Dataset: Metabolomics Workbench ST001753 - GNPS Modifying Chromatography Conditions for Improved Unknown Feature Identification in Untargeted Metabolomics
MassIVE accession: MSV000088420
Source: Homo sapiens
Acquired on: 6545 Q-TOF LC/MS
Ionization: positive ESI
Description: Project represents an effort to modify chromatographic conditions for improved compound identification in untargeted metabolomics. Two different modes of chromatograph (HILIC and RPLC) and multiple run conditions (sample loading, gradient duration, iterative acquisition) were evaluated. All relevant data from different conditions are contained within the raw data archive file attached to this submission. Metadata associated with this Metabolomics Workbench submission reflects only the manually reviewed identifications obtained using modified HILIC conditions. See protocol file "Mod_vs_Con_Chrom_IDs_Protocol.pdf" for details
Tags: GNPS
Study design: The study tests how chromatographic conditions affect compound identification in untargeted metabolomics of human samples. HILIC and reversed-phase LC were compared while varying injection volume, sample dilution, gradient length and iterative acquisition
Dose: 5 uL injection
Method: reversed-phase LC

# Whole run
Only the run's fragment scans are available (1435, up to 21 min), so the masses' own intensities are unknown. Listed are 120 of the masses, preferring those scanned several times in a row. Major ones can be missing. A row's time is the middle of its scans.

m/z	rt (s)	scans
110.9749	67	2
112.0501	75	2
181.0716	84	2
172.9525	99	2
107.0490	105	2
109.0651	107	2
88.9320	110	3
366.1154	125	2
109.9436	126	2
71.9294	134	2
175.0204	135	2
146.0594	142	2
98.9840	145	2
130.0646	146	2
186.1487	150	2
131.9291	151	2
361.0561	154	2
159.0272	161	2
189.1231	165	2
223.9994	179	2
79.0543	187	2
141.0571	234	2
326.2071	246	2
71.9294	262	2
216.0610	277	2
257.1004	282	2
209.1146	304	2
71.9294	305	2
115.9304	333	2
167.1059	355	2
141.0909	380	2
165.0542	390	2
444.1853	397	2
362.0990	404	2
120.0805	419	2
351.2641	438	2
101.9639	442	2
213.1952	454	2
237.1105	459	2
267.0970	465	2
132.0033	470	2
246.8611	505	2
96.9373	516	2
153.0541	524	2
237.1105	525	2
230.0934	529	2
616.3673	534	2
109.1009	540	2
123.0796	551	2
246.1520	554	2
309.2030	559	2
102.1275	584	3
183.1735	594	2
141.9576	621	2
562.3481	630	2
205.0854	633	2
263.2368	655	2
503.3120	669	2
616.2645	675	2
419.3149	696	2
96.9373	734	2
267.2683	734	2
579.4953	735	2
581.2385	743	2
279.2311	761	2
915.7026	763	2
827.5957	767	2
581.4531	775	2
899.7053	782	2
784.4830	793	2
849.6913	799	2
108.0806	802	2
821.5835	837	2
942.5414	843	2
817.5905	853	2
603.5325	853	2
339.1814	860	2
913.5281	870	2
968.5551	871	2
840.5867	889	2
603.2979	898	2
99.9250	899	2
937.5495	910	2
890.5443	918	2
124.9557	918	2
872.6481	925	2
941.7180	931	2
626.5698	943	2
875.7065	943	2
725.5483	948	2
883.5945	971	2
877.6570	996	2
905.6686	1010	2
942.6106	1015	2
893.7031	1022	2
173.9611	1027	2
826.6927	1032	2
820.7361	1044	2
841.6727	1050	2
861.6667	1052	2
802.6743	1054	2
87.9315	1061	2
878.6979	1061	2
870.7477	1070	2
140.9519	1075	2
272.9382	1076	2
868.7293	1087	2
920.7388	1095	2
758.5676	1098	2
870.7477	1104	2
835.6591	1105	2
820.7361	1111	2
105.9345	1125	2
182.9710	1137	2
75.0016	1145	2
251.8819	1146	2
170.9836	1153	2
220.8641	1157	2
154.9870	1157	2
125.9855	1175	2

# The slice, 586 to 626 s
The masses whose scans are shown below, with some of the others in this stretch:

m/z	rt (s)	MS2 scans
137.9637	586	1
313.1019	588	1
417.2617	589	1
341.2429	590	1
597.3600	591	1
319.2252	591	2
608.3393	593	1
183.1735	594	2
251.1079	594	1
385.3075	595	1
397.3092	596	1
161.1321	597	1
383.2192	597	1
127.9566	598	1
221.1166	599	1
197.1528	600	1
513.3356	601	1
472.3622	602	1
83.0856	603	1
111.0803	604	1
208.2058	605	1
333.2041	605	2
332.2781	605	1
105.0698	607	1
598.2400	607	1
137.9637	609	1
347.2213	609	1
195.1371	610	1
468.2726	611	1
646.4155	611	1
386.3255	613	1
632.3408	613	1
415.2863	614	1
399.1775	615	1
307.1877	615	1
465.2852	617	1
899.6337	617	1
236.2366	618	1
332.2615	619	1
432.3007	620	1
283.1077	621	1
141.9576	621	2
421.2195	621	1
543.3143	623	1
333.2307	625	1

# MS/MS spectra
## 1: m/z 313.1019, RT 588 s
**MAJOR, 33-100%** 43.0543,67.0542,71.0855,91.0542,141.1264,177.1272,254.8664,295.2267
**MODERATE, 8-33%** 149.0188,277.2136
Fragments with one fitting formula: 91.0542 C7H7+, 71.0855 C5H11+, 67.0542 C5H7+, 43.0543 C3H7+.

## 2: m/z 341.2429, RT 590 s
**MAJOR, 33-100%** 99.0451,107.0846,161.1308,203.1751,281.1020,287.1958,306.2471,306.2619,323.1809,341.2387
Fragments with one fitting formula: 99.0451 C5H7O2+.

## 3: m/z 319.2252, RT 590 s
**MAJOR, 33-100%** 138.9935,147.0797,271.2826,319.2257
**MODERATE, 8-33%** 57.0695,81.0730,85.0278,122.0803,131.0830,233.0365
Fragments with one fitting formula: 85.0278 C4H5O2+, 57.0695 C4H9+.

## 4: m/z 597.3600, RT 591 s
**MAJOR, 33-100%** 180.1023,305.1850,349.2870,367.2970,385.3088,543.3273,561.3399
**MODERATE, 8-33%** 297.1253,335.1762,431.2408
Losses from the precursor: 2 H2O to 561.3399, 3 H2O to 543.3273.

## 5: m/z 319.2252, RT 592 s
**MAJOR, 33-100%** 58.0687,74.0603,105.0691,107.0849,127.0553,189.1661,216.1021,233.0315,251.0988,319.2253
Fragments with one fitting formula: 107.0849 C8H11+, 74.0603 C3H8NO+.

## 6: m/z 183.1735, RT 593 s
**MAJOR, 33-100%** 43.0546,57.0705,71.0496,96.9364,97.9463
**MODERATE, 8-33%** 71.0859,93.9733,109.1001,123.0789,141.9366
Tentatively Dodecanoic acid, CCCCCCCCCCCC(=O)O or a related isomer (C12H24O2, [M+H-H2O]+).
Peak formulas, by exact mass: 43.0546 C3H7+ (loss of C9H16O); 57.0705 C4H9+ (loss of C8H14O); 71.0496 C4H7O+ (loss of C8H16); 71.0859 C5H11+ (loss of C7H12O); 109.1001 C8H13+ (loss of C4H10O)

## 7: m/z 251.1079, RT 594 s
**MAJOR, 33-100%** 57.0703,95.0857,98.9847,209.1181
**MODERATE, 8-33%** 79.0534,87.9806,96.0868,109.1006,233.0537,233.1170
Best ion formula, uncertain: C17H15O2+. The call may need more than this one scan. Much of the strong signal is not assigned to this ion.

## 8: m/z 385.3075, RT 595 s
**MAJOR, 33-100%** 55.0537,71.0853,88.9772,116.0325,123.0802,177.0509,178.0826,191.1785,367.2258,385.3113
Fragments with one fitting formula: 71.0853 C5H11+, 55.0537 C4H7+.

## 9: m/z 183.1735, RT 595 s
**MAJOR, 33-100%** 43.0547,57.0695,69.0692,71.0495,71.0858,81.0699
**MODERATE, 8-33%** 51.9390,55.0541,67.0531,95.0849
Tentatively Dodecanoic acid, CCCCCCCCCCCC(=O)O or a related isomer (C12H24O2, [M+H-H2O]+).
Peak formulas, by exact mass: 43.0547 C3H7+ (loss of C9H16O); 55.0541 C4H7+ (loss of C8H16O); 57.0695 C4H9+ (loss of C8H14O); 67.0531 C5H7+ (loss of C7H16O); 69.0692 C5H9+ (loss of C7H14O); 71.0495 C4H7O+ (loss of C8H16); 71.0858 C5H11+ (loss of C7H12O); 81.0699 C6H9+ (loss of C6H14O); 95.0849 C7H11+ (loss of C5H12O)

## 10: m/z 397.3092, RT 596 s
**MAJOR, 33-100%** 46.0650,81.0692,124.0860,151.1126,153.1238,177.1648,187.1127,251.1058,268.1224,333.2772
Best ion formula, uncertain: C27H41O2+. The call may need more than this one scan. Much of the strong signal is not assigned to this ion.

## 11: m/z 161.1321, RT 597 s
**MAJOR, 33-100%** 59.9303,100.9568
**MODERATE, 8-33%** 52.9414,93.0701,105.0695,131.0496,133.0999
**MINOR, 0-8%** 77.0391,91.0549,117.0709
Best ion formula, uncertain: C12H17+. Much of the strong signal is not assigned to this ion.

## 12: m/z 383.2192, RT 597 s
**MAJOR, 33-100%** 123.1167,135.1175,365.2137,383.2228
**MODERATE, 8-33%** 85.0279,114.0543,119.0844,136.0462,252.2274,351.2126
Fragments with one fitting formula: 135.1175 C10H15+, 123.1167 C9H15+, 114.0543 C5H8NO2+, 85.0279 C4H5O2+.

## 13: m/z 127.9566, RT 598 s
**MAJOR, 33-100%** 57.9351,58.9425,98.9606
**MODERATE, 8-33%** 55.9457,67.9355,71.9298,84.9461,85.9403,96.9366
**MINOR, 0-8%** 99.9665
Likely inorganic or metal-containing ion.

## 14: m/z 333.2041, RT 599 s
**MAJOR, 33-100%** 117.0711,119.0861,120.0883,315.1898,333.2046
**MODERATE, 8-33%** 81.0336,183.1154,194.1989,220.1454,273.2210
Fragments with one fitting formula: 119.0861 C9H11+.

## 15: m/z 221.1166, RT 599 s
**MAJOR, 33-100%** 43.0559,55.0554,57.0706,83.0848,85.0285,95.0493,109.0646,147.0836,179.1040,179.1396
Ion formula C13H17O3+; adduct and structure open.

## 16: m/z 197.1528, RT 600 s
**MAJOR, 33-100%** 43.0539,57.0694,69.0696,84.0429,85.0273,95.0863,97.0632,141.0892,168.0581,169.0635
Ion formula C12H21O2+; adduct and structure open.

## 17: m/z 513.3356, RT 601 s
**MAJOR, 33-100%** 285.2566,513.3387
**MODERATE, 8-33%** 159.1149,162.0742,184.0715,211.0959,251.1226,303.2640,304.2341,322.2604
No confident match or formula.

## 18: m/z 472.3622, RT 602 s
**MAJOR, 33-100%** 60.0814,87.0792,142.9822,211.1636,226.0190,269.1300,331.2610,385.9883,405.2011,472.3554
Fragments with one fitting formula: 60.0814 C3H10N+.

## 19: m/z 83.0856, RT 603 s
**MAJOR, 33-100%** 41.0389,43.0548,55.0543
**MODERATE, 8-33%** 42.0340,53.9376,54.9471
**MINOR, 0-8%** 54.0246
Ion formula C6H11+; adduct and structure open.
Peak formulas, by exact mass: 41.0389 C3H5+ (loss of C3H6); 43.0548 C3H7+ (loss of C3H4); 55.0543 C4H7+ (loss of C2H4)

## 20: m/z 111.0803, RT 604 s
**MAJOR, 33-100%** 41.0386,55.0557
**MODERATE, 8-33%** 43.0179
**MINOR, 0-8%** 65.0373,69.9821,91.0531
Best ion formula, uncertain: C7H11O+. The call may need more than this one scan. Much of the strong signal is not assigned to this ion.

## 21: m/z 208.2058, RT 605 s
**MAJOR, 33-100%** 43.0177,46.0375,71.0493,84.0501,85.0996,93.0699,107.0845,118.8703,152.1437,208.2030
Losses from the precursor: C4H8 to 152.1437. Fragments with one fitting formula: 152.1437 C10H18N+, 93.0699 C7H9+.

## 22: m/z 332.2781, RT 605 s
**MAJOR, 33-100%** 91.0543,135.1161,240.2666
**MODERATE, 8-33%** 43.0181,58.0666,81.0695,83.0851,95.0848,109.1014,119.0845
Formula candidates: C18H38NO4+ 0.52. If C18H38NO4+: peaks explained: 240.2666 C16H34N+, 135.1161 C10H15+, 119.0845 C9H11+, 109.1014 C8H13+, 95.0848 C7H11+, 91.0543 C7H7+, 83.0851 C6H11+, 81.0695 C6H9+, 43.0181 C2H3O+.

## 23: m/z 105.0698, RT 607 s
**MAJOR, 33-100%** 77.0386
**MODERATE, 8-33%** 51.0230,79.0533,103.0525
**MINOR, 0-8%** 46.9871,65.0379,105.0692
Ion formula C8H9+; adduct and structure open.
Peak formulas, by exact mass: 51.0230 C4H3+ (loss of C4H6); 77.0386 C6H5+ (loss of C2H4); 79.0533 C6H7+ (loss of C2H2); 105.0692 C8H9+ precursor

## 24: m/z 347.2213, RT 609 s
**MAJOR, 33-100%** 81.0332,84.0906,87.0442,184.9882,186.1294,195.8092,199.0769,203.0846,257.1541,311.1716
Best ion formula, uncertain: C21H31O4+. Much of the strong signal is not assigned to this ion.

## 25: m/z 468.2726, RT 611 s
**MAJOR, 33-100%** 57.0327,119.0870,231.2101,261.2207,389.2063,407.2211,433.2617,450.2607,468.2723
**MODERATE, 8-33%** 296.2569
Losses from the precursor: H2O to 450.2607. Fragments with one fitting formula: 57.0327 C3H5O+.

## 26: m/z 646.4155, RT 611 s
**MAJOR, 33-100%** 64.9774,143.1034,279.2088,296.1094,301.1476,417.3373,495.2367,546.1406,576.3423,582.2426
Best ion formula, uncertain: C33H60NO11+.

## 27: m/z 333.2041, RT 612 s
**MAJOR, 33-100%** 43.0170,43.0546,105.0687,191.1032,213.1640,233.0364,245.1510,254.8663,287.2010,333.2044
Best ion formula, uncertain: C20H29O4+. The call may need more than this one scan.

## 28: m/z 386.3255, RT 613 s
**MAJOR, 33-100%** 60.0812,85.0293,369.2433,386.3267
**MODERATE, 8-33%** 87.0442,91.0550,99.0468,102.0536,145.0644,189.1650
Fragments with one fitting formula: 91.0550 C7H7+, 87.0442 C4H7O2+, 85.0293 C4H5O2+, 60.0812 C3H10N+.

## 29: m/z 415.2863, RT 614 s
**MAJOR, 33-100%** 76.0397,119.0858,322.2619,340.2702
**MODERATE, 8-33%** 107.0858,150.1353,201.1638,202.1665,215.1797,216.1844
Fragments with one fitting formula: 119.0858 C9H11+, 107.0858 C8H11+, 76.0397 C2H6NO2+.

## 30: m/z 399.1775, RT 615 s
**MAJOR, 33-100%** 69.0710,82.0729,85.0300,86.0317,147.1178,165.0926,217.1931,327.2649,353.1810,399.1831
Fragments with one fitting formula: 147.1178 C11H15+, 69.0710 C5H9+.

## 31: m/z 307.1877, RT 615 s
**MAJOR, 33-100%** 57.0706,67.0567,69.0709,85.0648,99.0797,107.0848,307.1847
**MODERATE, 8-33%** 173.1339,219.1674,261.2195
Fragments with one fitting formula: 69.0709 C5H9+, 57.0706 C4H9+.

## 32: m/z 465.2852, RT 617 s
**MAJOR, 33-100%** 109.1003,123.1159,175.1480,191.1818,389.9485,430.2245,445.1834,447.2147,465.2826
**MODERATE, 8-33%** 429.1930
Unknown.

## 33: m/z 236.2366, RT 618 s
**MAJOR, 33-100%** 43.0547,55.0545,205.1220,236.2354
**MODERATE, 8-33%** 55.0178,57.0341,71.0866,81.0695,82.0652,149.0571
Fragments with one fitting formula: 82.0652 C5H8N+, 81.0695 C6H9+, 71.0866 C5H11+, 55.0545 C4H7+, 43.0547 C3H7+.

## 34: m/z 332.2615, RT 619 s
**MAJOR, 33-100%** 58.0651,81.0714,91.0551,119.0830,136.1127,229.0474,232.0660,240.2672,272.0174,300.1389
Fragments with one fitting formula: 136.1127 C9H14N+, 91.0551 C7H7+, 58.0651 C3H8N+.

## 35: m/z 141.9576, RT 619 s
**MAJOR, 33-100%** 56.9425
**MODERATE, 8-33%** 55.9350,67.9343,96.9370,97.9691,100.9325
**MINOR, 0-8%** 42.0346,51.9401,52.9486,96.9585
Likely inorganic or metal-containing ion.

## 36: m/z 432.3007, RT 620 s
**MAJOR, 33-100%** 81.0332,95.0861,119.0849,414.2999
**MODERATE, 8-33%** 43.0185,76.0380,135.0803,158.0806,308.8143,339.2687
Fragments with one fitting formula: 119.0849 C9H11+, 95.0861 C7H11+, 76.0380 C2H6NO2+, 43.0185 C2H3O+.

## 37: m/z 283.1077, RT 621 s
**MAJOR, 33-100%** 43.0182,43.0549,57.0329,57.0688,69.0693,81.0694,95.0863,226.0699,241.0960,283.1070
Formula candidates: C16H15N2O3+ 0.60. The first would be C16H14N2O3 as [M+H]+. If C16H15N2O3+: fragment formulas: 241.0960 C14H13N2O2+, 81.0694 C6H9+, 69.0693 C5H9+, 57.0688 C4H9+, 57.0329 C3H5O+, 43.0549 C3H7+, 43.0182 C2H3O+. Losses from the precursor: C2H2O to 241.0960.

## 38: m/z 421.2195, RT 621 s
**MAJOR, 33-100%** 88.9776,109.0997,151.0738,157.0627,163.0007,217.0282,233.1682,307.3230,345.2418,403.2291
Best ion formula, uncertain: C21H34NaO7+.

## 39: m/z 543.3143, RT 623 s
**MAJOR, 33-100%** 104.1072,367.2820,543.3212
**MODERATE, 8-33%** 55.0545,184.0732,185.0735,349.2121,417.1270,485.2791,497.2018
Losses from the precursor: C6H8O6 to 367.2820. Fragments with one fitting formula: 104.1072 C5H14NO+, 55.0545 C4H7+.

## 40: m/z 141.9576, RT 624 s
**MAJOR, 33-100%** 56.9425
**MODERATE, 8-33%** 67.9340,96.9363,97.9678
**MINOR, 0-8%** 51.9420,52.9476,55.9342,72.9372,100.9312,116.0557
Likely inorganic or metal-containing ion.

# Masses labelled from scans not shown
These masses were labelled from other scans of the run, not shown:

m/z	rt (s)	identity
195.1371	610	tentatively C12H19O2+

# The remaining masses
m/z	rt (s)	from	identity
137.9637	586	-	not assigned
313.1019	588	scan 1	not assigned
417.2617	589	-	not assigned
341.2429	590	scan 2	not assigned
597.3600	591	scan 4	not assigned
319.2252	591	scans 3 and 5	not assigned
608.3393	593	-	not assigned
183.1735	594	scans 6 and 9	tentatively Dodecanoic acid or an isomer, C12H24O2 [M+H-H2O]+
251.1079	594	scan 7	tentatively C17H15O2+ (the spectrum may be mixed)
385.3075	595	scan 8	not assigned
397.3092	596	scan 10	tentatively C27H41O2+ (the spectrum may be mixed)
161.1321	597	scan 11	tentatively C12H17+ (the spectrum may be mixed)
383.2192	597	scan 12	not assigned
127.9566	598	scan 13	probably an inorganic or metal-containing ion
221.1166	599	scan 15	probably C13H17O3+
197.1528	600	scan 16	probably C12H21O2+
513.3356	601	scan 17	not assigned
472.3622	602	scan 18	not assigned
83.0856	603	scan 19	C6H11+
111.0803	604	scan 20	tentatively C7H11O+ (the spectrum may be mixed)
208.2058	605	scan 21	not assigned
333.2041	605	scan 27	tentatively C20H29O4+
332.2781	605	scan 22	not assigned
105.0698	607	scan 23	C8H9+
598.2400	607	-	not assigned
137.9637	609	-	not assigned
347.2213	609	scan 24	tentatively C21H31O4+ (the spectrum may be mixed)
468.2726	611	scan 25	not assigned
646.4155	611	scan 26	tentatively C33H60NO11+
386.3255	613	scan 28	not assigned
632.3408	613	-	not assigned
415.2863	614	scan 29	not assigned
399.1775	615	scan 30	not assigned
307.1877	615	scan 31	not assigned
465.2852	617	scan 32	not assigned
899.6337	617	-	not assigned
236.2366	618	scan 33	not assigned
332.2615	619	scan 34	not assigned
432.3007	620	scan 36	not assigned
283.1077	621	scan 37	not assigned
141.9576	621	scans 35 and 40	probably an inorganic or metal-containing ion
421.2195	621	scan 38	tentatively C21H34NaO7+
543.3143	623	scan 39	not assigned
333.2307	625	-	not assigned